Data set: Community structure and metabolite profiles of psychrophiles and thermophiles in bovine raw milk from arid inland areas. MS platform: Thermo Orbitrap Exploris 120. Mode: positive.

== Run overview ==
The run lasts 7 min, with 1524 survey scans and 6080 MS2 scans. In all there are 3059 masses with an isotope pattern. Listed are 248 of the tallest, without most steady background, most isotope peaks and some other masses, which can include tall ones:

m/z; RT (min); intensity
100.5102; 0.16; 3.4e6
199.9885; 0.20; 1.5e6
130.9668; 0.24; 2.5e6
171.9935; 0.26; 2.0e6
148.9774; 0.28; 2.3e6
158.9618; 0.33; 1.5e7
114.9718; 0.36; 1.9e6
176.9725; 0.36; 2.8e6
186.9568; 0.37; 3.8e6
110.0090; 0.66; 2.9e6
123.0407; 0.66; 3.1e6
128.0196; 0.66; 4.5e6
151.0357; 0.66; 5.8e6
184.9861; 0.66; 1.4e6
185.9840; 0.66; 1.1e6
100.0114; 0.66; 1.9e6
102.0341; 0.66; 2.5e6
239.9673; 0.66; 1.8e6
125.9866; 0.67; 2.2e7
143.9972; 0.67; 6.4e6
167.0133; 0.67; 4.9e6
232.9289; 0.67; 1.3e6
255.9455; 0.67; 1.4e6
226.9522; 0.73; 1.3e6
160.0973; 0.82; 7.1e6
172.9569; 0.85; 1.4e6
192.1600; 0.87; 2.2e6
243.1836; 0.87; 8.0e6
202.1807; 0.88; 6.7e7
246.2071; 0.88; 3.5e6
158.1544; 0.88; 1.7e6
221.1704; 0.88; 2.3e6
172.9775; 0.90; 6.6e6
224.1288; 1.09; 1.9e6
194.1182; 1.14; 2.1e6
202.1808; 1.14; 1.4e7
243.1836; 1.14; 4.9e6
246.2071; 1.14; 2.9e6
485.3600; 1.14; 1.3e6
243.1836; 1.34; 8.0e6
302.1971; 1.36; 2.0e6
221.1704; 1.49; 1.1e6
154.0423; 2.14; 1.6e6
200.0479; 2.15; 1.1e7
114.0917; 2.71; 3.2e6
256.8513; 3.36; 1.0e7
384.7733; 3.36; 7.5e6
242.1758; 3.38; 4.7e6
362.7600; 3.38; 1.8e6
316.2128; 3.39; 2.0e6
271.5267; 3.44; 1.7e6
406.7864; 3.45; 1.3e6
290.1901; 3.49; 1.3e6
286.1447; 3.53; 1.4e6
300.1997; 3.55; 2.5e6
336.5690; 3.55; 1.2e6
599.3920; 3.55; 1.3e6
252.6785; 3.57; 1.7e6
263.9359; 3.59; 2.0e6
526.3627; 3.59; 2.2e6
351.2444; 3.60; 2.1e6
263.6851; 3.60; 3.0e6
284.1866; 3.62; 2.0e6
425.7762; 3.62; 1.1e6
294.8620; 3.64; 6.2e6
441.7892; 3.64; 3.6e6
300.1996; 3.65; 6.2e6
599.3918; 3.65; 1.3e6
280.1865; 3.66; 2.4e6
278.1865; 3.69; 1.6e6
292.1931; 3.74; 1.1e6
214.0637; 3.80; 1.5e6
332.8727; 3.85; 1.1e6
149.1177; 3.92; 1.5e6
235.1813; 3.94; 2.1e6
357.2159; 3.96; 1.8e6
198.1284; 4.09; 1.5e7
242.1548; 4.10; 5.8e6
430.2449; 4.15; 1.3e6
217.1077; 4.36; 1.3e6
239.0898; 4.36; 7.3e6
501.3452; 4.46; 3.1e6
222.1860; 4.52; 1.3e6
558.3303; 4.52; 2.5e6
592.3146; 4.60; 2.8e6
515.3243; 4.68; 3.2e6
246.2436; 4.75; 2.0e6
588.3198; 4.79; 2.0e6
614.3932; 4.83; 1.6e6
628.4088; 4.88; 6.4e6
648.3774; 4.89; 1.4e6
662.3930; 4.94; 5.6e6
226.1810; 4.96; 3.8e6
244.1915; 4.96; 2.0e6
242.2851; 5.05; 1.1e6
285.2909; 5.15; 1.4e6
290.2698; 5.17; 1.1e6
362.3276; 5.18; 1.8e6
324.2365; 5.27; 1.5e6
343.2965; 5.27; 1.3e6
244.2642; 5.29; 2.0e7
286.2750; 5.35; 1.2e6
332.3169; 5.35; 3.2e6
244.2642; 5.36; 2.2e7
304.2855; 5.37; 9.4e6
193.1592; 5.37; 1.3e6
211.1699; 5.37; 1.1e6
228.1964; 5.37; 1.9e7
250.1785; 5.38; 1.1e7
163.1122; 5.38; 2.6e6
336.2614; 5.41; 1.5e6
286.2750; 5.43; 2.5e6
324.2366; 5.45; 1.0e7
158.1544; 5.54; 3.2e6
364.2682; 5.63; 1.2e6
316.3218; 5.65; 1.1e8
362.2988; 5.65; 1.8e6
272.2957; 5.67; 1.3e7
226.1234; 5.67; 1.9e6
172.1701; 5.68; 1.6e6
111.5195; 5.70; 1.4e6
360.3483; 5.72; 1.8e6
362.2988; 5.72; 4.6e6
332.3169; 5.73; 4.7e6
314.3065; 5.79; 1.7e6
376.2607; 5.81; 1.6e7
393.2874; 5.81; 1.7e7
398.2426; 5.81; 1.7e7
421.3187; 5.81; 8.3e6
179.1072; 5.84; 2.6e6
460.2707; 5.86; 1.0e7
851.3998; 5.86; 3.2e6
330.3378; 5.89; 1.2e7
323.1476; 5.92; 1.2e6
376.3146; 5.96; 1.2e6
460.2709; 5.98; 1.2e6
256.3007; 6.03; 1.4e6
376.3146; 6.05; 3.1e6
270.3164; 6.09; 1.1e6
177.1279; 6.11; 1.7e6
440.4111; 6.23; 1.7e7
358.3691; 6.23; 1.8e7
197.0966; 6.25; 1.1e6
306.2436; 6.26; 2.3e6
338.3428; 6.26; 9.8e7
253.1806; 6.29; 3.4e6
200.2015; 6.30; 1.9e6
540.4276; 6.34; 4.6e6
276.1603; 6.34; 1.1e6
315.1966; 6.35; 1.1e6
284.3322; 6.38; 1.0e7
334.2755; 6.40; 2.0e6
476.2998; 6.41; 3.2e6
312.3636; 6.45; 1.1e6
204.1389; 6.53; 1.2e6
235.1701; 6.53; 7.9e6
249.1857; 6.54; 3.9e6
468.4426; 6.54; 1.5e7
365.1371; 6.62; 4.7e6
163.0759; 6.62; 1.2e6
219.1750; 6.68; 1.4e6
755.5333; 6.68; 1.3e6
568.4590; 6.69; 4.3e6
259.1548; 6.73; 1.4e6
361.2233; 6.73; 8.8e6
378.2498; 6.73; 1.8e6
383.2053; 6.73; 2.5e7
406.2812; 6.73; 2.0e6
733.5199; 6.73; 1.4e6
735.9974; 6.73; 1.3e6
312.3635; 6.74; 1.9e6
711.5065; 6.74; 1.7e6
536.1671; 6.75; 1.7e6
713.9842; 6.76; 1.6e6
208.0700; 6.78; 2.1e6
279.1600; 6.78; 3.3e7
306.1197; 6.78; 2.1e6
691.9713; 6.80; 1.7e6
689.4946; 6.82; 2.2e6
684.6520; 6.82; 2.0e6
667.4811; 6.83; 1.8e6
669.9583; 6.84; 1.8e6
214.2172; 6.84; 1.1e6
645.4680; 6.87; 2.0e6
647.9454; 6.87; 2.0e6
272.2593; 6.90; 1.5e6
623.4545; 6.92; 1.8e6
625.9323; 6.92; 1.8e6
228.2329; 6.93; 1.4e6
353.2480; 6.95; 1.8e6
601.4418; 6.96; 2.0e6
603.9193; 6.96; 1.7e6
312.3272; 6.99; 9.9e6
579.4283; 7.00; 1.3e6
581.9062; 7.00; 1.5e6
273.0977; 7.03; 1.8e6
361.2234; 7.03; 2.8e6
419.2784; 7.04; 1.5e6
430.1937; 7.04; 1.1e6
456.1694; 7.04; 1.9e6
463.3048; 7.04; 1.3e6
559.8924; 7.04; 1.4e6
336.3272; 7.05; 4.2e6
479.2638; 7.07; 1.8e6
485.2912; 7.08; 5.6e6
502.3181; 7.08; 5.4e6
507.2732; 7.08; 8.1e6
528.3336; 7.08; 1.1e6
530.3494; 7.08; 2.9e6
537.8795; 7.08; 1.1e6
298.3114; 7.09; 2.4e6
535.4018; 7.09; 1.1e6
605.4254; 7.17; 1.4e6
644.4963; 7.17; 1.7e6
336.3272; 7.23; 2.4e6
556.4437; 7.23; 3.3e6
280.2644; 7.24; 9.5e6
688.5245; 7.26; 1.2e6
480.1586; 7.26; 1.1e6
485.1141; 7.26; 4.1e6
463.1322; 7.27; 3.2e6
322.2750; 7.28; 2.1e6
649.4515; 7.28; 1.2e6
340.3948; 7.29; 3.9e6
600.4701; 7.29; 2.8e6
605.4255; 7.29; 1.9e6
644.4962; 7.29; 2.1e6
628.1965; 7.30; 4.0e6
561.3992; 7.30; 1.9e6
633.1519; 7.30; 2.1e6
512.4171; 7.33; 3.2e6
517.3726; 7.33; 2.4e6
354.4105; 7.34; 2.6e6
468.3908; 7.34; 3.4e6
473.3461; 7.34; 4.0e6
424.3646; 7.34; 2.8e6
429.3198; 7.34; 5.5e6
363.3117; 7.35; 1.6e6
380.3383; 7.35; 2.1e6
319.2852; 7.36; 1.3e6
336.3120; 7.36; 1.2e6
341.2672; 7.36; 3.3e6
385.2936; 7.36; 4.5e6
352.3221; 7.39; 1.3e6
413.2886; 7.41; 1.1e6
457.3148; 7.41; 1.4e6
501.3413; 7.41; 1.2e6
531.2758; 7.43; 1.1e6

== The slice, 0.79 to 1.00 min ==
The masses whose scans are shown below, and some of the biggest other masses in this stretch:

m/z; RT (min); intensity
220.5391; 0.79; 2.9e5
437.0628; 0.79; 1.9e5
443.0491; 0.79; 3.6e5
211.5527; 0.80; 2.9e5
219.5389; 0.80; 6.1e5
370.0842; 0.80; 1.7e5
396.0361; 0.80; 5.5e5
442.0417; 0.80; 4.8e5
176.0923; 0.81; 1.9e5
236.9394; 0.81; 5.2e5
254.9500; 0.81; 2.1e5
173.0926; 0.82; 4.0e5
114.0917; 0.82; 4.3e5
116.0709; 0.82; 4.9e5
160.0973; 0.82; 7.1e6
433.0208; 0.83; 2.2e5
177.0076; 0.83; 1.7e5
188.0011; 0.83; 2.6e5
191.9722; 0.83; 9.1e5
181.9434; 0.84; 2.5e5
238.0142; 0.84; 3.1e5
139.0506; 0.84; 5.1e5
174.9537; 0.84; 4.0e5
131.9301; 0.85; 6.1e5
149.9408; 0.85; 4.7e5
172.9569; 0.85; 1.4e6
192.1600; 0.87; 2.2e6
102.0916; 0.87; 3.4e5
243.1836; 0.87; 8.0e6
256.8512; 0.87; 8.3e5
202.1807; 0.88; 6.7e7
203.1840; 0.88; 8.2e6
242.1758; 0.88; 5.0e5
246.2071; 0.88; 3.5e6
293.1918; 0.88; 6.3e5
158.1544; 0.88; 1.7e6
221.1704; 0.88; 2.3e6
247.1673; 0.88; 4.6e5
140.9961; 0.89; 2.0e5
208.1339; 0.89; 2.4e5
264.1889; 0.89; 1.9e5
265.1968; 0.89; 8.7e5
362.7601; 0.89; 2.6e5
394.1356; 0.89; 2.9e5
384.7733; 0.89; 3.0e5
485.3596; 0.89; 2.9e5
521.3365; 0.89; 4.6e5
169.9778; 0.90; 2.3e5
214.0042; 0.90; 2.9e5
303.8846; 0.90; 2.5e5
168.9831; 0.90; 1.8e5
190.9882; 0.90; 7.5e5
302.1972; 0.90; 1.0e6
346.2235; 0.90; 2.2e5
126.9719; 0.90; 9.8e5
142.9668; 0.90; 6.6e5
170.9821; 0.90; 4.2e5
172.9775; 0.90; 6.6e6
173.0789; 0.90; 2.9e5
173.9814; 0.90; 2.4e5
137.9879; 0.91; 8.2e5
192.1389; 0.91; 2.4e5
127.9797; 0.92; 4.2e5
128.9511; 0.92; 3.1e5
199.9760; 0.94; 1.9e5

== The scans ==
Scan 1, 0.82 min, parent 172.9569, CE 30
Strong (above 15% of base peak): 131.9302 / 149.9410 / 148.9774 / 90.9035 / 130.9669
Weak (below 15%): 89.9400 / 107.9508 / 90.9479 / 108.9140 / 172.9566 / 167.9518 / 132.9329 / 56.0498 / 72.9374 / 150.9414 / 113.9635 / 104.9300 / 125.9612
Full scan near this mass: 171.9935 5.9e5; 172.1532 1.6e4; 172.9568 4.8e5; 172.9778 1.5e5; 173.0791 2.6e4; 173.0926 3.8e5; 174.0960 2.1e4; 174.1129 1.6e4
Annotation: Likely inorganic or metal-containing ion. The spectrum may be mixed.

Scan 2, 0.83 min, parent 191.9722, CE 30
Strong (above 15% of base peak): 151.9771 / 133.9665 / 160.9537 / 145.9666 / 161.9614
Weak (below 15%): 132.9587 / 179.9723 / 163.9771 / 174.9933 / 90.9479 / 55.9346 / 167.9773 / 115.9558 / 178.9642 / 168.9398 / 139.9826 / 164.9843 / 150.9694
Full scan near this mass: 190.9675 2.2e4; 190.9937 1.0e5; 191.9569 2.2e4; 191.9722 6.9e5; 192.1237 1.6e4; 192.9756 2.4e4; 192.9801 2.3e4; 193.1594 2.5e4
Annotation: Likely inorganic or metal-containing ion.

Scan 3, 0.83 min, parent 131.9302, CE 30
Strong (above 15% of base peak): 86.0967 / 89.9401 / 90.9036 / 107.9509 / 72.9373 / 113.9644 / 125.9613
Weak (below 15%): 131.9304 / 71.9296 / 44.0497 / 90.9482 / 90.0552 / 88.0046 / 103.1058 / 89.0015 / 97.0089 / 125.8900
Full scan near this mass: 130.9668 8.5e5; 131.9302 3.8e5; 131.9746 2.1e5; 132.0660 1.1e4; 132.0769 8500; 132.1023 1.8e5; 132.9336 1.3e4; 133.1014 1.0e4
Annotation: Likely inorganic or metal-containing ion. A better scan would help confirm this. The spectrum may be mixed.

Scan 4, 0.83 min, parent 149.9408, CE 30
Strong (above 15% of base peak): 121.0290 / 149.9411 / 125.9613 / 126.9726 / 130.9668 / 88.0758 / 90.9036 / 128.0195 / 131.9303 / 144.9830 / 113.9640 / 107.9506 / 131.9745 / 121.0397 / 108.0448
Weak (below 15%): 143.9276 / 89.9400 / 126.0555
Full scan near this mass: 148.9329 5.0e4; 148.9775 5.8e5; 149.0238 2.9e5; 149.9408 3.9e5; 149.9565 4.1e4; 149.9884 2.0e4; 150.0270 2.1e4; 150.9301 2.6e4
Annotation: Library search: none. Formula: undetermined. Precursor loses H2O to 131.9303, HCl to 113.9640.

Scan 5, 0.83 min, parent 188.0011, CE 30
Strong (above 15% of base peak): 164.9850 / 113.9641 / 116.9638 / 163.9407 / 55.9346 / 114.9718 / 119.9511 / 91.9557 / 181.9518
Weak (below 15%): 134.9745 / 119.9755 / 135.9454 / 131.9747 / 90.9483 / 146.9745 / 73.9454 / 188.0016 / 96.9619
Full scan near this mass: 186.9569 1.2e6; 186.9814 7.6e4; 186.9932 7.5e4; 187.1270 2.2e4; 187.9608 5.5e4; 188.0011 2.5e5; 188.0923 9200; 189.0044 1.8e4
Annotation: Likely inorganic or metal-containing ion.

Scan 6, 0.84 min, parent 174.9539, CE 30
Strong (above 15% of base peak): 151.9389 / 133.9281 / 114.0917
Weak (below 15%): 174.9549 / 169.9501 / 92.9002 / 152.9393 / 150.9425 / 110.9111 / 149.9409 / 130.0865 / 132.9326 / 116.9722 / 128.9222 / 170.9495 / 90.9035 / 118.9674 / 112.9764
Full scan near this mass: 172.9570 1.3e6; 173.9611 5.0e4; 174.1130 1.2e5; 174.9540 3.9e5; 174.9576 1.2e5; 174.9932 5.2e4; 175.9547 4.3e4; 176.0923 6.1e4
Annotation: Likely inorganic or metal-containing ion.

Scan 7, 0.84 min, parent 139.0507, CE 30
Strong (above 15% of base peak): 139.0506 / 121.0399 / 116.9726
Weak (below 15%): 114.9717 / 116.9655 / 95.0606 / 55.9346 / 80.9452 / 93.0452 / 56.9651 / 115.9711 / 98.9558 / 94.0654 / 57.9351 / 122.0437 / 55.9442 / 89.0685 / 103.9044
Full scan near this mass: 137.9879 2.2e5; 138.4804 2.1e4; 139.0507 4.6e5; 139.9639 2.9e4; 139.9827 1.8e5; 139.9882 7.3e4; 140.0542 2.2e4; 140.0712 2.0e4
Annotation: C6H7N2O2+; most likely C6H6N2O2 as [M+H]+. No structure assigned.
Possible structures for C6H6N2O2 [M+H]+ (probability):
- Urocanic acid, O=C(O)C=Cc1cnc[nH]1: 0.23
- 1H-1,4-diazepine-6-carboxylic acid, O=C(O)C1=CNC=CN=C1: 0.16
- none of these: 0.61
Assigned peaks:
- 93.0452 C5H5N2+ loss of CH2O2
- 95.0606 C5H7N2+ loss of CO2
- 121.0399 C6H5N2O+ loss of H2O
- 139.0506 precursor

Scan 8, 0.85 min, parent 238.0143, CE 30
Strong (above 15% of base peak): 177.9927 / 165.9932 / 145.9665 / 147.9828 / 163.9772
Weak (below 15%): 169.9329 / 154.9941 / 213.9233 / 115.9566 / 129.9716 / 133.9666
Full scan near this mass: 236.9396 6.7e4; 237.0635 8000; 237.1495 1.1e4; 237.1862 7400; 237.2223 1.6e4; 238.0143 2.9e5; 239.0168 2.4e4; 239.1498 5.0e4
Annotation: Likely inorganic or metal-containing ion.

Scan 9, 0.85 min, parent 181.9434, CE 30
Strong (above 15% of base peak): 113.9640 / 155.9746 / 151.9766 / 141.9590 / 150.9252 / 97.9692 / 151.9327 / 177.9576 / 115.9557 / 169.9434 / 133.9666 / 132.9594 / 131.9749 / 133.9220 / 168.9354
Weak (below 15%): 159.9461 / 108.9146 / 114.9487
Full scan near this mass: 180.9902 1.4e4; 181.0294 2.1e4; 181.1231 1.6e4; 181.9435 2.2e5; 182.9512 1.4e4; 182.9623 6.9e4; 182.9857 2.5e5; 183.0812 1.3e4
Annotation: Likely inorganic or metal-containing ion.

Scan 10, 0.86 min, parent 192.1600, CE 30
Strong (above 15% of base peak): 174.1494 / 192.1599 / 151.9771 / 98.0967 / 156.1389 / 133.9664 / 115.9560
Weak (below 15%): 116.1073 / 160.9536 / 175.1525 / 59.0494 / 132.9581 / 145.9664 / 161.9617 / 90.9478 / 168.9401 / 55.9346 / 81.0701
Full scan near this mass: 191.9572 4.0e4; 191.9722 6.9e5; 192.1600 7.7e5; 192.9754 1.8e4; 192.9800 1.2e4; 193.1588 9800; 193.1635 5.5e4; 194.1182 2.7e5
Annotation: [M+H]+ of C9H21NO3, probably Triisopropanolamine, CC(O)CN(CC(C)O)CC(C)O. Class: Organonitrogen compounds. The spectrum may be mixed.
Possible structures for C9H21NO3 [M+H]+ (probability):
- Triisopropanolamine, CC(O)CN(CC(C)O)CC(C)O: 0.72
- 1-[2-hydroxypropan-2-yl(1-hydroxypropyl)amino]propan-1-ol, CCC(O)N(C(O)CC)C(C)(C)O: 0.05
- none of these: 0.23
Assigned peaks:
- 59.0494 C3H7O+
- 98.0967 C6H12N+
- 116.1073 C6H14NO+ loss of C3H8O2
- 156.1389 C9H18NO+ loss of 2 H2O
- 174.1494 C9H20NO2+ loss of H2O
- 192.1599 precursor

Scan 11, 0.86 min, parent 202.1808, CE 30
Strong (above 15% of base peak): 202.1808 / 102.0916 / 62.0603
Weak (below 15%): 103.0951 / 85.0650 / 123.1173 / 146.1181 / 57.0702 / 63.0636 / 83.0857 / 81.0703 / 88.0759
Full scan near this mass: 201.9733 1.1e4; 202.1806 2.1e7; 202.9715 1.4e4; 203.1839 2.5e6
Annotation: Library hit: 4-Hydroxy-1-(2-hydroxyethyl)-2,2,6,6-tetramethylpiperidine; C11H23NO2; [M+H]+; CC1(C)CC(O)CC(C)(C)N1CCO.
Assigned peaks:
- 62.0603 C2H8NO+
- 81.0703 C6H9+
- 83.0857 C6H11+
- 85.0650 C5H9O+
- 88.0759 C4H10NO+
- 102.0916 C5H12NO+
- 123.1173 C9H15+
- 146.1181 C7H16NO2+ loss of C4H8
- 202.1808 precursor

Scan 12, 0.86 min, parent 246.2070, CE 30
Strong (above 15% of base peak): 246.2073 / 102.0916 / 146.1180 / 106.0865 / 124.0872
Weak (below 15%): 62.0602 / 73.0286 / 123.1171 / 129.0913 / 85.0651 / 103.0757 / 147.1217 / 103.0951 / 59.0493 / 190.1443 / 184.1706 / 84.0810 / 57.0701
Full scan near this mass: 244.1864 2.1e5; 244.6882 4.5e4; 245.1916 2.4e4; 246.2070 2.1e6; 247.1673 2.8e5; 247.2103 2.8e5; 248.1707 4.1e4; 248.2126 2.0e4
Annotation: C13H28NO3+; most likely C13H27NO3 as [M+H]+. No structure assigned.
Possible structures for C13H27NO3 [M+H]+ (probability):
- CC1(C)CC(O)CC(C)(C)N1CCOCCO (in silico): 0.18
- CC1(C)CC(OCCO)CC(C)(C)N1CCO: 0.05
- CC(C)(O)CON1C(C)(C)CC(O)CC1(C)C: 0.03
- none of these: 0.74
Assigned peaks:
- 62.0602 C2H8NO+
- 73.0286 C3H5O2+
- 85.0651 C5H9O+
- 102.0916 C5H12NO+
- 103.0757 C5H11O2+
- 106.0865 C4H12NO2+
- 123.1171 C9H15+
- 129.0913 C7H13O2+
- 146.1180 C7H16NO2+
- 246.2073 precursor

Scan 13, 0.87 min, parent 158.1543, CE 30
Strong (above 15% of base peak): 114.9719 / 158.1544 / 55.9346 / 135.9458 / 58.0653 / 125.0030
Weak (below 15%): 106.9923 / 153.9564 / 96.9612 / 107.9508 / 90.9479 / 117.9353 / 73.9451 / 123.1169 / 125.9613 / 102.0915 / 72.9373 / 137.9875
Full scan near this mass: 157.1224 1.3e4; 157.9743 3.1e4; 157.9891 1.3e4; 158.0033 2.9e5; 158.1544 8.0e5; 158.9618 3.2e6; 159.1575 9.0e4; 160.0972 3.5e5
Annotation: C9H20NO+; most likely C9H19NO as [M+H]+. No structure assigned. Some main peaks are unassigned, so the spectrum may be mixed.

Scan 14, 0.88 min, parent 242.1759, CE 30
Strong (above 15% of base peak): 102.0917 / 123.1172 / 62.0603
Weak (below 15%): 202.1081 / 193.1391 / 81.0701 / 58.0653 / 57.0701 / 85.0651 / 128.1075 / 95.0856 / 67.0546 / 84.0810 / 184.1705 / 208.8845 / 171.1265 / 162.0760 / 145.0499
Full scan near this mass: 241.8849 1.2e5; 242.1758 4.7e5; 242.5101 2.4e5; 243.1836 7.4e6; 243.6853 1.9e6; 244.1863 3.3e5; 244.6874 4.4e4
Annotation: Likely multiply charged ion. Another ion of the same compound would help confirm this.

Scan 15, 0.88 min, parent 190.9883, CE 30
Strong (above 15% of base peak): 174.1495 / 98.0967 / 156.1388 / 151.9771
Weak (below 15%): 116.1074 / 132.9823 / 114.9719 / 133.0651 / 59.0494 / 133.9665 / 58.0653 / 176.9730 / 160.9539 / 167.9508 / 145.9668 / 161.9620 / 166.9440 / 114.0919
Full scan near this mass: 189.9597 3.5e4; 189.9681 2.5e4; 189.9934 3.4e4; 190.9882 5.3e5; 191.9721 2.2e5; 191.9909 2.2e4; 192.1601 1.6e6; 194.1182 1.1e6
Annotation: Likely inorganic or metal-containing ion. A better scan would help confirm this.

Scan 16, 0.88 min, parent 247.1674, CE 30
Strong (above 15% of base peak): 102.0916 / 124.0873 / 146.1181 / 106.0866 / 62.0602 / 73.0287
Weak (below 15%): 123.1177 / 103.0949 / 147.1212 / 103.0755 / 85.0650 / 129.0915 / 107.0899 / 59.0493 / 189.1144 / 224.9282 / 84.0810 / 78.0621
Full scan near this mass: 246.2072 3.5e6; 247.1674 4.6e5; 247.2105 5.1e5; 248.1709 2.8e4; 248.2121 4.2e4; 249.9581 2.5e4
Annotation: The ion at 124.0873 would be the monomer if this is a proton-bound dimer. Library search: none. Formula: undetermined. By mass alone: 146.1181 C7H16NO2+, 124.0873 C6H10N3+, 123.1177 C9H15+, 106.0866 C4H12NO2+, 103.0755 C5H11O2+, 102.0916 C5H12NO+, 85.0650 C5H9O+, 73.0287 C3H5O2+. The spectrum may be mixed.

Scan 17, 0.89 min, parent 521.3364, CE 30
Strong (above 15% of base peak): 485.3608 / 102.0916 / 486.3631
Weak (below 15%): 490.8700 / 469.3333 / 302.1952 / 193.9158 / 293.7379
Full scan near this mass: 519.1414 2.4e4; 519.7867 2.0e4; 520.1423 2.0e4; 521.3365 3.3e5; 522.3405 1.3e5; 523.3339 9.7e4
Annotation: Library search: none. Ranked ion formulas (unconfirmed): C26H50ClN2O6+ 0.11. Precursor loses HCl to 485.3608. By mass alone: 102.0916 C5H12NO+.

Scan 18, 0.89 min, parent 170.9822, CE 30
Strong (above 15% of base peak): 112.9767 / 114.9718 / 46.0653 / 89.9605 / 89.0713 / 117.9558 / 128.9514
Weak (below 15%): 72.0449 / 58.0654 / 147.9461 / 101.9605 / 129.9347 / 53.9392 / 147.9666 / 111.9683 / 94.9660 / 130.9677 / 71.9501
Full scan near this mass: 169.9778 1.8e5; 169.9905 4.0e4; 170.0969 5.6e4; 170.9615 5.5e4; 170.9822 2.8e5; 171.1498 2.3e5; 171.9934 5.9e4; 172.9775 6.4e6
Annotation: Likely inorganic or metal-containing ion. The spectrum may be mixed.

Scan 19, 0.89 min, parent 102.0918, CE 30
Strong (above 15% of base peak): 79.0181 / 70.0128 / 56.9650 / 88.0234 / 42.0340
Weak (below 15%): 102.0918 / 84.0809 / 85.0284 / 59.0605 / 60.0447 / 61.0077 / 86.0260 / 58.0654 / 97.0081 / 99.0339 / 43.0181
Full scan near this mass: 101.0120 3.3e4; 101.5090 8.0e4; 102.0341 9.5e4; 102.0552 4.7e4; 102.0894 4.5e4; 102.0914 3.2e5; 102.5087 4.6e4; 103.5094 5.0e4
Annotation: Comes out with scan 11, whose fragments include this mass, so it may be a piece formed before the scan. Without that clue: Ion formula probably C5H12NO+. A better scan would help confirm this. Some main peaks are unassigned, so the spectrum may be mixed. The spectrum may be mixed.

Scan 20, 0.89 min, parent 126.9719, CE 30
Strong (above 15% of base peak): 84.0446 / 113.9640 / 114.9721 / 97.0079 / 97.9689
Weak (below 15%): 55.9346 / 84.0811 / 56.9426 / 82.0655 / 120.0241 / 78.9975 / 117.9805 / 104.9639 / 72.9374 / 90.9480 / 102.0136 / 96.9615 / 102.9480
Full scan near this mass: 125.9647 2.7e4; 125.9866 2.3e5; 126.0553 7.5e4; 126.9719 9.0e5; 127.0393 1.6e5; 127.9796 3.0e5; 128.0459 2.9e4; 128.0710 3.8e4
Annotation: Likely inorganic or metal-containing ion. A better scan would help confirm this.

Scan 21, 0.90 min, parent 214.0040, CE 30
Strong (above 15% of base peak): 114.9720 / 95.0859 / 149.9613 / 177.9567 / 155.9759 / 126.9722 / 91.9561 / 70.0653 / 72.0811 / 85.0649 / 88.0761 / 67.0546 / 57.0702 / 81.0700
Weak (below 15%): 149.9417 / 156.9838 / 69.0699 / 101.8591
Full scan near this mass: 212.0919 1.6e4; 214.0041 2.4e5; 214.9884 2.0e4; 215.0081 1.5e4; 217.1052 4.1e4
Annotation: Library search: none. Formula: undetermined.

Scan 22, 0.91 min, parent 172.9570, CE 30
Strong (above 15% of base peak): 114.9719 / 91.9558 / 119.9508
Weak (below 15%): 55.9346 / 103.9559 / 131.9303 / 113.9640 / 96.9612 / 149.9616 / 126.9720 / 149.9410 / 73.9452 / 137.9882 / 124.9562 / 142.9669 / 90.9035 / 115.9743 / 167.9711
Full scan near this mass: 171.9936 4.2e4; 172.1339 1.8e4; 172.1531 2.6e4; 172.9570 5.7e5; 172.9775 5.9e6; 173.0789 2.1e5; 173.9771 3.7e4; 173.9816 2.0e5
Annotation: Likely inorganic or metal-containing ion. The spectrum may be mixed.

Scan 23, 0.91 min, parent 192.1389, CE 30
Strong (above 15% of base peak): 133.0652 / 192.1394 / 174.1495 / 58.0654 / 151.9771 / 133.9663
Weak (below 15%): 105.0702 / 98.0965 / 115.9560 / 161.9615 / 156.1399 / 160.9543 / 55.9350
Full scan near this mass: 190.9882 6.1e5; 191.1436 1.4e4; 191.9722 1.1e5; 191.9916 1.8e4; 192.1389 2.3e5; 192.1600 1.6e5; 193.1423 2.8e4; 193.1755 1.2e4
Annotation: Ion formula C12H18NO+; adduct and structure open. A better scan would help confirm this. The spectrum may be mixed.
Possible structures for C12H18NO [M]+ (probability):
- trimethyl-[2-(4-methylphenyl)-2-oxoethyl]azanium, Cc1ccc(C(=O)C[N+](C)(C)C)cc1: 0.37
- (4-acetylphenyl)methyl-trimethylazanium, CC(=O)c1ccc(C[N+](C)(C)C)cc1: 0.06
- none of these: 0.57
Assigned peaks:
- 58.0654 C3H8N+
- 98.0965 C6H12N+ loss of C6H6O
- 105.0702 C8H9+ loss of C4H9NO
- 133.0652 C9H9O+ loss of C3H9N
- 192.1394 precursor

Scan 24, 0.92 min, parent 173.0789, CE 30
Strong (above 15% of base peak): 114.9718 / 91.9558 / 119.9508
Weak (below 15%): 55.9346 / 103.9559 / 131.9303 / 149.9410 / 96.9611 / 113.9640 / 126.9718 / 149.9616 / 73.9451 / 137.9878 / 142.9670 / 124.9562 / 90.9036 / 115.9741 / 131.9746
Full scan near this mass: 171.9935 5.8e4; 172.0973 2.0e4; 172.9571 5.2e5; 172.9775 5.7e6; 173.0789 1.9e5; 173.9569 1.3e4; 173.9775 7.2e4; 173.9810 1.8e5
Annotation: Likely inorganic or metal-containing ion. The spectrum may be mixed.

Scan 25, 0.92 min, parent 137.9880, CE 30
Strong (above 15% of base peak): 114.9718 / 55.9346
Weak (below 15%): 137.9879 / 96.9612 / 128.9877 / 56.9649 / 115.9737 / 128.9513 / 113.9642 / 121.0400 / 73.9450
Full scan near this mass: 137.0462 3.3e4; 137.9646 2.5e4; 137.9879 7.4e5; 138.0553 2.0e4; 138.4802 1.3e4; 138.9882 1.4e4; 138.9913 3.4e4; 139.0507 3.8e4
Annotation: Likely inorganic or metal-containing ion.

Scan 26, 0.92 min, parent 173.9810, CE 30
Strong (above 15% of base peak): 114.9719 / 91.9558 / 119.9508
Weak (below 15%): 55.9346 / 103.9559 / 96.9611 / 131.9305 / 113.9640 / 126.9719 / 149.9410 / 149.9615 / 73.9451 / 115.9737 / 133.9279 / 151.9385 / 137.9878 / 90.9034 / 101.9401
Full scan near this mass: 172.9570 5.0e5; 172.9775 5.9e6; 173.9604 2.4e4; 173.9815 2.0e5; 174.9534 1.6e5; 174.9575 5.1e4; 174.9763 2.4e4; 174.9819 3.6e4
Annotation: Likely inorganic or metal-containing ion.

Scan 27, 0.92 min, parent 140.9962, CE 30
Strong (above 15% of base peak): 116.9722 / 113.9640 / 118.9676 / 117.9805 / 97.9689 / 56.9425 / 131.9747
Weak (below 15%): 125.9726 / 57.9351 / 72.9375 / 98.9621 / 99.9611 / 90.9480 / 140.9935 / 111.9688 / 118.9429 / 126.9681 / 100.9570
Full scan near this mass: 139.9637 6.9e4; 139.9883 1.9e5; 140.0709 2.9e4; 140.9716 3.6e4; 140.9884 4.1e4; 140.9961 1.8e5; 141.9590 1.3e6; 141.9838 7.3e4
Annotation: Likely inorganic or metal-containing ion.

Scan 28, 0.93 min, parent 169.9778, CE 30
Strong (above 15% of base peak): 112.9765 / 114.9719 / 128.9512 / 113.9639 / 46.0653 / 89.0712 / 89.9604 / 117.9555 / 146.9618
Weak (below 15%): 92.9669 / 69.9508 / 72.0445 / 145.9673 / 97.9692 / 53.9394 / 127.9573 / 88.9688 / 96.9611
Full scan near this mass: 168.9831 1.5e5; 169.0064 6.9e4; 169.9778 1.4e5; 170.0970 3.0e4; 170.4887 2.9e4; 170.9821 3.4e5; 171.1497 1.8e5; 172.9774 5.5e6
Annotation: Likely inorganic or metal-containing ion.

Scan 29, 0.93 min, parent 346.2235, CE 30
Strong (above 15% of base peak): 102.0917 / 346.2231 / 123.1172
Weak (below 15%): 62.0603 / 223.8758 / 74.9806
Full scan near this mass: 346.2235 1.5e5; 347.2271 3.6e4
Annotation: Ion formula probably C17H32NO6+.
Assigned peaks:
- 62.0603 C2H8NO+
- 102.0917 C5H12NO+
- 123.1172 C9H15+
- 346.2231 precursor

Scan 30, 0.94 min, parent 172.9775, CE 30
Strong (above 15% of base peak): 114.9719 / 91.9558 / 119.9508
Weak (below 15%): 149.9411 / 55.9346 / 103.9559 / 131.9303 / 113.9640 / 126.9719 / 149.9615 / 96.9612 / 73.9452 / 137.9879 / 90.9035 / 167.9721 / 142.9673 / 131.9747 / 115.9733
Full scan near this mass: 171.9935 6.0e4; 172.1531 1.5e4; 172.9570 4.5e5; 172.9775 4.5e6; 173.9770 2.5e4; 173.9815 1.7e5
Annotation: Likely inorganic or metal-containing ion.

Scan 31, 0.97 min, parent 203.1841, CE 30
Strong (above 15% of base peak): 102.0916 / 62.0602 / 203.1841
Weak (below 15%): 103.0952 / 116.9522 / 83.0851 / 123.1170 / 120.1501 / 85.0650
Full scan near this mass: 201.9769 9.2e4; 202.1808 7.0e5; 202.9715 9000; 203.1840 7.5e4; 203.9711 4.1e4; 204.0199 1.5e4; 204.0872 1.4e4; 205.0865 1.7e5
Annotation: [M+H]+ of C11H23NO2, probably 4-Hydroxy-1-(2-hydroxyethyl)-2,2,6,6-tetramethylpiperidine, CC1(C)CC(O)CC(C)(C)N1CCO. Class: Piperidines. What was isolated is the M+1 isotope of that ion.

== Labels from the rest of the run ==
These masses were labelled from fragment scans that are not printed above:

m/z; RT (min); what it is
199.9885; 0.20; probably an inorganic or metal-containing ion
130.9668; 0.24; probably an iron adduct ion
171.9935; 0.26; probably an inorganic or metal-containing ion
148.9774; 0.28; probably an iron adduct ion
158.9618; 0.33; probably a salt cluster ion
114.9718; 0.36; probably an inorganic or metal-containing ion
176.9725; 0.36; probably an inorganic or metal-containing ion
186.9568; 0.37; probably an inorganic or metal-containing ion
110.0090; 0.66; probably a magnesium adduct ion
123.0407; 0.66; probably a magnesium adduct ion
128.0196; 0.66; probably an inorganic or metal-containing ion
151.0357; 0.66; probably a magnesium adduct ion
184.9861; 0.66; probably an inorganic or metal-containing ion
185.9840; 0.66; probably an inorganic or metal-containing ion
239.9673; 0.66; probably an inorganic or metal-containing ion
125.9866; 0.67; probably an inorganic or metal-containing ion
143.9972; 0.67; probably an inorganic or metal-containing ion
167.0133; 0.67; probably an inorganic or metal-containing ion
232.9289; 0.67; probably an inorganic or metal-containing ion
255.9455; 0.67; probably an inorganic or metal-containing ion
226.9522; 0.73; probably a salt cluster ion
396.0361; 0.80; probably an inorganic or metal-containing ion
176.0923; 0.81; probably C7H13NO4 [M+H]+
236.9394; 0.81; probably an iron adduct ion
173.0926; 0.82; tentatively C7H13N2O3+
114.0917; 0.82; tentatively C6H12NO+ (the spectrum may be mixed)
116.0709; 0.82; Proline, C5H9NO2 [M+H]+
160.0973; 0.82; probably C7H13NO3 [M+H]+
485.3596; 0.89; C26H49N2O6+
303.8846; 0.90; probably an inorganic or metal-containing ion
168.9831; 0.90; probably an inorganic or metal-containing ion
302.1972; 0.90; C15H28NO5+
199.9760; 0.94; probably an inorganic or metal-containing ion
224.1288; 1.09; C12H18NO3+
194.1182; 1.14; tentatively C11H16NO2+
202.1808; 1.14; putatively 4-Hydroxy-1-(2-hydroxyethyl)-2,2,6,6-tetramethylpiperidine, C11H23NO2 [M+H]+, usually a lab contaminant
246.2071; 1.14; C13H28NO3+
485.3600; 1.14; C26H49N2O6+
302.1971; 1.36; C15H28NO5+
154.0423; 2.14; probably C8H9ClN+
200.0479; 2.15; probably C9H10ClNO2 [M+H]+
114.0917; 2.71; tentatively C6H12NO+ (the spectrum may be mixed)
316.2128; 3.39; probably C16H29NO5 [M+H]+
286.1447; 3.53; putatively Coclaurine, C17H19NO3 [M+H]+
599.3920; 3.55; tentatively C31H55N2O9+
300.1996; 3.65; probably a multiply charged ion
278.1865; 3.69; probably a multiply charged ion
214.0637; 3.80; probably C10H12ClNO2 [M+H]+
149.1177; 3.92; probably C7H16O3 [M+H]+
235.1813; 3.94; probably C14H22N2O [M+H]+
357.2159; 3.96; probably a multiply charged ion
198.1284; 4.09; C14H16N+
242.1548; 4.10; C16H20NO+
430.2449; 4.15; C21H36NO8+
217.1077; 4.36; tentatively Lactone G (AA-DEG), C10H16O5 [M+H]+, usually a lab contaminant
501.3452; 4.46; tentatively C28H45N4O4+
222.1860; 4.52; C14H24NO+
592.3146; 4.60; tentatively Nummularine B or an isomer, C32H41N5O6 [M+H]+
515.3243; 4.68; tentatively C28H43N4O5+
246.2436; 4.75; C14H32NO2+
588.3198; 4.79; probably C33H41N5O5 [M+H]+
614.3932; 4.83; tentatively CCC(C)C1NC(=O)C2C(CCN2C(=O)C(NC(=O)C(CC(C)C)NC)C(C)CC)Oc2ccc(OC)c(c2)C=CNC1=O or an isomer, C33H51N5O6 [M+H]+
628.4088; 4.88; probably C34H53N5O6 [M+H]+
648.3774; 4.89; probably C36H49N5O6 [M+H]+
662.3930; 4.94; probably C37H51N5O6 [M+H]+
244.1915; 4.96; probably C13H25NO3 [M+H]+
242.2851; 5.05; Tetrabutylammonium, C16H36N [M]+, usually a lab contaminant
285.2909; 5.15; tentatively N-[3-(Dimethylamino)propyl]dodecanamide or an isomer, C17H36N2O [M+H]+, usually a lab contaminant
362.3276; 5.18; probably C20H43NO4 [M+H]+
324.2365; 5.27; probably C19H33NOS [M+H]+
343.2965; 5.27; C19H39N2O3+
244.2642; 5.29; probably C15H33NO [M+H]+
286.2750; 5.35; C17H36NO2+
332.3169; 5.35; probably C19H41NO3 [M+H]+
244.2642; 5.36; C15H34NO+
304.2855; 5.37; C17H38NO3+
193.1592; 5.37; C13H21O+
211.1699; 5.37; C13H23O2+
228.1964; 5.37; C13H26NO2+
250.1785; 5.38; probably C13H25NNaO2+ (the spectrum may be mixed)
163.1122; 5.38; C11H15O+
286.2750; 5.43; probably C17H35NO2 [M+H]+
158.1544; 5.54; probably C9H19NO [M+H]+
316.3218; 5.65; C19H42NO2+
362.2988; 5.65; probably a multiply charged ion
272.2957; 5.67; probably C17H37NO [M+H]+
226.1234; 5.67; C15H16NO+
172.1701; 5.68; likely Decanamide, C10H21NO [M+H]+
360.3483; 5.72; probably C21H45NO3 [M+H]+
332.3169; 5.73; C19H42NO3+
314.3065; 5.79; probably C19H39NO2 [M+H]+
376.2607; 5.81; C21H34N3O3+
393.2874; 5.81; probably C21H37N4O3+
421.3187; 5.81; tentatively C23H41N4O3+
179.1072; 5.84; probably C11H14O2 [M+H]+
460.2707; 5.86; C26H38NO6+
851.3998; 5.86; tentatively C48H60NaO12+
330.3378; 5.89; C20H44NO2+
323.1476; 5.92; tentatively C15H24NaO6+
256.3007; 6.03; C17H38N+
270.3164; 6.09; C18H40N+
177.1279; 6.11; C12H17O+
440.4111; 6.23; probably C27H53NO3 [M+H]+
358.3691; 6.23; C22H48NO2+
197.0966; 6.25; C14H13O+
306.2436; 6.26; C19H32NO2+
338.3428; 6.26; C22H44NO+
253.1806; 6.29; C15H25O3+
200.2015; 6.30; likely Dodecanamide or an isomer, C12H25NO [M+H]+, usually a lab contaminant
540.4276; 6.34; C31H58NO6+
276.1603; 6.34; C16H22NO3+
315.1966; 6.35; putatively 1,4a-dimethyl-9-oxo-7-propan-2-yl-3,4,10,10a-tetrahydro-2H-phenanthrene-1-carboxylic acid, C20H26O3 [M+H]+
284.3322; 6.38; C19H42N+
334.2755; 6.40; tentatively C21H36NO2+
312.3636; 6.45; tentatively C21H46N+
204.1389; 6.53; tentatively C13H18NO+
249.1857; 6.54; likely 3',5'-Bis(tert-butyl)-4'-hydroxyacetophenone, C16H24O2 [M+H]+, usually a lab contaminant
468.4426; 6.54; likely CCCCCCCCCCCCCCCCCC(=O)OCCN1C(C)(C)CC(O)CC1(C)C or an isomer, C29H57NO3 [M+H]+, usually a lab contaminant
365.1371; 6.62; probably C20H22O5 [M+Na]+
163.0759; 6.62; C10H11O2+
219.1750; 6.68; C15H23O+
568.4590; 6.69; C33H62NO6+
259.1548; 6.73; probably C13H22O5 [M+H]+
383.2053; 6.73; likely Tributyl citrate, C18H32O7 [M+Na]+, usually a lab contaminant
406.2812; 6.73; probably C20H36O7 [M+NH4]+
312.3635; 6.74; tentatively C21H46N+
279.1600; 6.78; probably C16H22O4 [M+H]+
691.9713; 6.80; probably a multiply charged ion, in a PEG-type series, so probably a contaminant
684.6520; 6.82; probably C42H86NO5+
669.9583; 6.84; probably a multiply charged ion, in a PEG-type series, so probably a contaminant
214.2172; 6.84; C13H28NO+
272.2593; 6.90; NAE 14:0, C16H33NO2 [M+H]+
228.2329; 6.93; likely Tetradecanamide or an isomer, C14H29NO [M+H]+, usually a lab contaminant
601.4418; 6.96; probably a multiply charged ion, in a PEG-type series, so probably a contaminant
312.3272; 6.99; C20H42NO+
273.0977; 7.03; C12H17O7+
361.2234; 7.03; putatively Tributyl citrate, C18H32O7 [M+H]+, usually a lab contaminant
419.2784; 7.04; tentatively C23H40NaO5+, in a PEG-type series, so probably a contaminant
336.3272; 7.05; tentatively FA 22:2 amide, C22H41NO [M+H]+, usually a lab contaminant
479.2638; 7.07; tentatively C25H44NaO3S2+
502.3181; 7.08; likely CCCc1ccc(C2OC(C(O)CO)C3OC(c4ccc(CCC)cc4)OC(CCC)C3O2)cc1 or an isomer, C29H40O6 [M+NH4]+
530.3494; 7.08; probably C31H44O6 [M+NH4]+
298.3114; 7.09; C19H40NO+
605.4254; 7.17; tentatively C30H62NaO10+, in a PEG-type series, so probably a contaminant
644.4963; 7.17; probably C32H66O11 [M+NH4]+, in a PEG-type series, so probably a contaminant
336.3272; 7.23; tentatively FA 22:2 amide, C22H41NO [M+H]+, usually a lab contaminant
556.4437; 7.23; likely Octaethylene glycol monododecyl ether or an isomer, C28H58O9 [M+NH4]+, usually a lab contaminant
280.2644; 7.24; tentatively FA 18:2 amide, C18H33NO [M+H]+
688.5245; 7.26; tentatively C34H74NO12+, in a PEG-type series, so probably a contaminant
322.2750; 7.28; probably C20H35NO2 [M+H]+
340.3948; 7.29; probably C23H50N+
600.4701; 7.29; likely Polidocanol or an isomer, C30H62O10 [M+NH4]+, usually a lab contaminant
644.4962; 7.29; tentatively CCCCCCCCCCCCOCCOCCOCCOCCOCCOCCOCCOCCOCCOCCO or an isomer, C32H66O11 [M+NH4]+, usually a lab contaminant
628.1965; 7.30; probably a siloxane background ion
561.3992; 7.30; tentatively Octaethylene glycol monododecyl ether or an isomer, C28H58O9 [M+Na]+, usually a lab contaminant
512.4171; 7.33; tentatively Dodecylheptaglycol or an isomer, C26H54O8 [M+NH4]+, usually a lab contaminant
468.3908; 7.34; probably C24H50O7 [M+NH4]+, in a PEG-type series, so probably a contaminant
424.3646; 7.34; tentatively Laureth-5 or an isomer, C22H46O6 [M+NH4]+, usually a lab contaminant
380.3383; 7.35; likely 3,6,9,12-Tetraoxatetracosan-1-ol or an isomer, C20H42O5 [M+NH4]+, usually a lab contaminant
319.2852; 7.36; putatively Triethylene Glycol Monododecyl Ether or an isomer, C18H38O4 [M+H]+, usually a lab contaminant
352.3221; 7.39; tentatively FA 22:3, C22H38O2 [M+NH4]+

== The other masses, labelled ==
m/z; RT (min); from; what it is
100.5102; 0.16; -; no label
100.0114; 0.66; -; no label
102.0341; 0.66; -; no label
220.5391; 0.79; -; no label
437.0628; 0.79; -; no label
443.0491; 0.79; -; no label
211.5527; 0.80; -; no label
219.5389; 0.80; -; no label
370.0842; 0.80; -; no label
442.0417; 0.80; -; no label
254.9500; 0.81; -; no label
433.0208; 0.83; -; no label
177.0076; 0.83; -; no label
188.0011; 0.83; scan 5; probably an inorganic or metal-containing ion
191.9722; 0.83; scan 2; probably an inorganic or metal-containing ion
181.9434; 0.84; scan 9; probably an inorganic or metal-containing ion
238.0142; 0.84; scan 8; probably an inorganic or metal-containing ion
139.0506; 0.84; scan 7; probably C6H6N2O2 [M+H]+
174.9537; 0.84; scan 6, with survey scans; probably an isotope peak of 172.9569
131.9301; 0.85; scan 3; probably an inorganic or metal-containing ion
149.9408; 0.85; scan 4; no label
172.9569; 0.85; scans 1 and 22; probably an inorganic or metal-containing ion
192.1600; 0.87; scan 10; likely Triisopropanolamine, C9H21NO3 [M+H]+ (the spectrum may be mixed), usually a lab contaminant
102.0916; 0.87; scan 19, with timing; C5H12NO+, probably an in-source fragment of the molecule that gives 202.1807 (C11H23NO2), usually a lab contaminant
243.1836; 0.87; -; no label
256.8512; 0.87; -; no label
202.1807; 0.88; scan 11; putatively 4-Hydroxy-1-(2-hydroxyethyl)-2,2,6,6-tetramethylpiperidine, C11H23NO2 [M+H]+, usually a lab contaminant
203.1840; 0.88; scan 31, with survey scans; probably an isotope peak of 202.1807
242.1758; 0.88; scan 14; probably a multiply charged ion
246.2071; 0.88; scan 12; probably C13H27NO3 [M+H]+
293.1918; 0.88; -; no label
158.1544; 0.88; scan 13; probably C9H19NO [M+H]+ (the spectrum may be mixed)
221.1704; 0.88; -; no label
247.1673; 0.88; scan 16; no label
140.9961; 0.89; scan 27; probably an inorganic or metal-containing ion
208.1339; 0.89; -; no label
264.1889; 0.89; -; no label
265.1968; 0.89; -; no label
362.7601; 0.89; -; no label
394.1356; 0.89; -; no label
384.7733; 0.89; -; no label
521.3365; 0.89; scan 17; no label
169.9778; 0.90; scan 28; probably an inorganic or metal-containing ion
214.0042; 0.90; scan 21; no label
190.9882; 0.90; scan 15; probably an inorganic or metal-containing ion
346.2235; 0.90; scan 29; tentatively C17H32NO6+
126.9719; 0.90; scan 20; probably an inorganic or metal-containing ion
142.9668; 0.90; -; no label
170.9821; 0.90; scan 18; probably an inorganic or metal-containing ion
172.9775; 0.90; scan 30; probably an inorganic or metal-containing ion
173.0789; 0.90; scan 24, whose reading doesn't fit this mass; no label
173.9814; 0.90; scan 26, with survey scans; probably an isotope peak of 172.9775
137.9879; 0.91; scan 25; probably an inorganic or metal-containing ion
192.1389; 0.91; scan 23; probably C12H18NO+ (the spectrum may be mixed)
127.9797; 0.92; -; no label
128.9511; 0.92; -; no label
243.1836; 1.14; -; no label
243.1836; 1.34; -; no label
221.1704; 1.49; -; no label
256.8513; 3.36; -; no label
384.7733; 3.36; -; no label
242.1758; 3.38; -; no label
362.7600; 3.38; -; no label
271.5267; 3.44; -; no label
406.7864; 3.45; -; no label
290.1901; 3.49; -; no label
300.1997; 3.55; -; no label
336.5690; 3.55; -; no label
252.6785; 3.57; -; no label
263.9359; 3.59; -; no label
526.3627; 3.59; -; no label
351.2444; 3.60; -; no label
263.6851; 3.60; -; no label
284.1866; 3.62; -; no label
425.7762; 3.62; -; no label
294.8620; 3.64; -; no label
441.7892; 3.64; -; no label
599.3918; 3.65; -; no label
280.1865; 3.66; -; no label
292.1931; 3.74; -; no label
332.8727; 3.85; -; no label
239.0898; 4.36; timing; probably [M+Na]+ of the molecule that gives 217.1077 (tentatively Lactone G (AA-DEG)), usually a lab contaminant
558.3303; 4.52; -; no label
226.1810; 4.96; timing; probably [M+H-H2O]+ of the molecule that gives 244.1915 (C13H25NO3)
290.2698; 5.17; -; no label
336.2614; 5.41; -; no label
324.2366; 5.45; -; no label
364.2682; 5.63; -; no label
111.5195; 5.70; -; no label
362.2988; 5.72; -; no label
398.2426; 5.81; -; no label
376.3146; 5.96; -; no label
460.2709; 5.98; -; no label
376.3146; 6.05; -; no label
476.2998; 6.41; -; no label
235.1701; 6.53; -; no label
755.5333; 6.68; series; probably a PEG-type polymer or detergent, one of a series with steps of C2H4O
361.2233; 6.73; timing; probably [M+H]+ of the molecule that gives 383.2053 (likely Tributyl citrate), usually a lab contaminant
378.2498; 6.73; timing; probably [M+NH4]+ of the molecule that gives 383.2053 (likely Tributyl citrate), usually a lab contaminant
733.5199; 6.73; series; probably a PEG-type polymer or detergent, one of a series with steps of C2H4O
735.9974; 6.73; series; probably a PEG-type polymer or detergent, one of a series with steps of C2H4O
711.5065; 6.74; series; probably a PEG-type polymer or detergent, one of a series with steps of C2H4O
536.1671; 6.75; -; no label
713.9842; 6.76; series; probably a PEG-type polymer or detergent, one of a series with steps of C2H4O
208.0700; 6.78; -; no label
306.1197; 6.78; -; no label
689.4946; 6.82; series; probably a PEG-type polymer or detergent, one of a series with steps of C2H4O
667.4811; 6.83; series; probably a PEG-type polymer or detergent, one of a series with steps of C2H4O
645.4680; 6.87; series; probably a PEG-type polymer or detergent, one of a series with steps of C2H4O
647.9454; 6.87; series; probably a PEG-type polymer or detergent, one of a series with steps of C2H4O
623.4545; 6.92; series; probably a PEG-type polymer or detergent, one of a series with steps of C2H4O
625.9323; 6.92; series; probably a PEG-type polymer or detergent, one of a series with steps of C2H4O
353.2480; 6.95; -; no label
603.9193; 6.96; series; probably a PEG-type polymer or detergent, one of a series with steps of C2H4O
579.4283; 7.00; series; probably a PEG-type polymer or detergent, one of a series with steps of C2H4O
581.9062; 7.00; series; probably a PEG-type polymer or detergent, one of a series with steps of C2H4O
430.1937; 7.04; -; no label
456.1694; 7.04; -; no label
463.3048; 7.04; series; probably a PEG-type polymer or detergent, one of a series with steps of C2H4O
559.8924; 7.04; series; probably a PEG-type polymer or detergent, one of a series with steps of C2H4O
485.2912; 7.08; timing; probably [M+H]+ of the molecule that gives 502.3181 (C29H40O6)
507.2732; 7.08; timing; probably [M+Na]+ of the molecule that gives 502.3181 (C29H40O6)
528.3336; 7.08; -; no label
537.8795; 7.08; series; probably a PEG-type polymer or detergent, one of a series with steps of C2H4O
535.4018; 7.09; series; probably a PEG-type polymer or detergent, one of a series with steps of C2H4O
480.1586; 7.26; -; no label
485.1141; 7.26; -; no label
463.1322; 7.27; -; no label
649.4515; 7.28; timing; probably [M+Na]+ of the molecule that gives 644.4962 (tentatively CCCCCCCCCCCCOCCOCCOCCOCCOCCOCCOCCOCCOCCOCCO or an isomer), usually a lab contaminant
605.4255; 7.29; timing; probably [M+Na]+ of the molecule that gives 600.4701 (likely Polidocanol or an isomer), usually a lab contaminant
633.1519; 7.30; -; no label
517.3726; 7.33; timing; probably [M+Na]+ of the molecule that gives 512.4171 (tentatively Dodecylheptaglycol or an isomer), usually a lab contaminant
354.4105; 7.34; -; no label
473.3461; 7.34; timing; probably [M+Na]+ of the molecule that gives 468.3908 (C24H50O7), in a PEG-type series, so probably a contaminant
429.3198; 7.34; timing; probably [M+Na]+ of the molecule that gives 424.3646 (tentatively Laureth-5 or an isomer), usually a lab contaminant
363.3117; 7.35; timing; probably [M+H]+ of the molecule that gives 380.3383 (likely 3,6,9,12-Tetraoxatetracosan-1-ol or an isomer), usually a lab contaminant
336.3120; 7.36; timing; probably [M+NH4]+ of the molecule that gives 319.2852 (putatively Triethylene Glycol Monododecyl Ether or an isomer), usually a lab contaminant
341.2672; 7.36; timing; probably [M+Na]+ of the molecule that gives 319.2852 (putatively Triethylene Glycol Monododecyl Ether or an isomer), usually a lab contaminant
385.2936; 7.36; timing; probably [M+Na]+ of the molecule that gives 380.3383 (likely 3,6,9,12-Tetraoxatetracosan-1-ol or an isomer), usually a lab contaminant
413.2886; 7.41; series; probably a PEG-type polymer or detergent, one of a series with steps of C2H4O
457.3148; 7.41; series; probably a PEG-type polymer or detergent, one of a series with steps of C2H4O
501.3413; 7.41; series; probably a PEG-type polymer or detergent, one of a series with steps of C2H4O
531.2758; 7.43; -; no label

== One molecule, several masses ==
- At 0.88 min, 2 masses probably come from one molecule, putatively 4-Hydroxy-1-(2-hydroxyethyl)-2,2,6,6-tetramethylpiperidine (C11H23NO2), usually a lab contaminant: 202.1807 [M+H]+ and 102.0916 fragment.
- At 4.36 min, 2 masses probably come from one molecule, tentatively Lactone G (AA-DEG) (C10H16O5), usually a lab contaminant: 217.1077 [M+H]+ and 239.0898 [M+Na]+.
- At 4.96 min, 2 masses probably come from one molecule, C13H25NO3: 244.1915 [M+H]+ and 226.1810 [M+H-H2O]+.
- At 6.73 min, 3 masses probably come from one molecule, likely Tributyl citrate (C18H32O7), usually a lab contaminant: 383.2053 [M+Na]+, 361.2233 [M+H]+ and 378.2498 [M+NH4]+.
- At 7.08 min, 3 masses probably come from one molecule, likely CCCc1ccc(C2OC(C(O)CO)C3OC(c4ccc(CCC)cc4)OC(CCC)C3O2)cc1 or an isomer (C29H40O6): 502.3181 [M+NH4]+, 485.2912 [M+H]+ and 507.2732 [M+Na]+.
- At 7.29 min, 2 masses probably come from one molecule, likely Polidocanol or an isomer (C30H62O10), usually a lab contaminant: 600.4701 [M+NH4]+ and 605.4255 [M+Na]+.
- At 7.29 min, 2 masses probably come from one molecule, tentatively CCCCCCCCCCCCOCCOCCOCCOCCOCCOCCOCCOCCOCCOCCO or an isomer (C32H66O11), usually a lab contaminant: 644.4962 [M+NH4]+ and 649.4515 [M+Na]+.
- At 7.33 min, 2 masses probably come from one molecule, tentatively Dodecylheptaglycol or an isomer (C26H54O8), usually a lab contaminant: 512.4171 [M+NH4]+ and 517.3726 [M+Na]+.
- At 7.34 min, 2 masses probably come from one molecule, C24H50O7, in a PEG-type series, so probably a contaminant: 468.3908 [M+NH4]+ and 473.3461 [M+Na]+.
- At 7.34 min, 2 masses probably come from one molecule, tentatively Laureth-5 or an isomer (C22H46O6), usually a lab contaminant: 424.3646 [M+NH4]+ and 429.3198 [M+Na]+.
- At 7.35 min, 3 masses probably come from one molecule, likely 3,6,9,12-Tetraoxatetracosan-1-ol or an isomer (C20H42O5), usually a lab contaminant: 380.3383 [M+NH4]+, 363.3117 [M+H]+ and 385.2936 [M+Na]+.
- At 7.36 min, 3 masses probably come from one molecule, putatively Triethylene Glycol Monododecyl Ether or an isomer (C18H38O4), usually a lab contaminant: 319.2852 [M+H]+, 341.2672 [M+Na]+ and 336.3120 [M+NH4]+.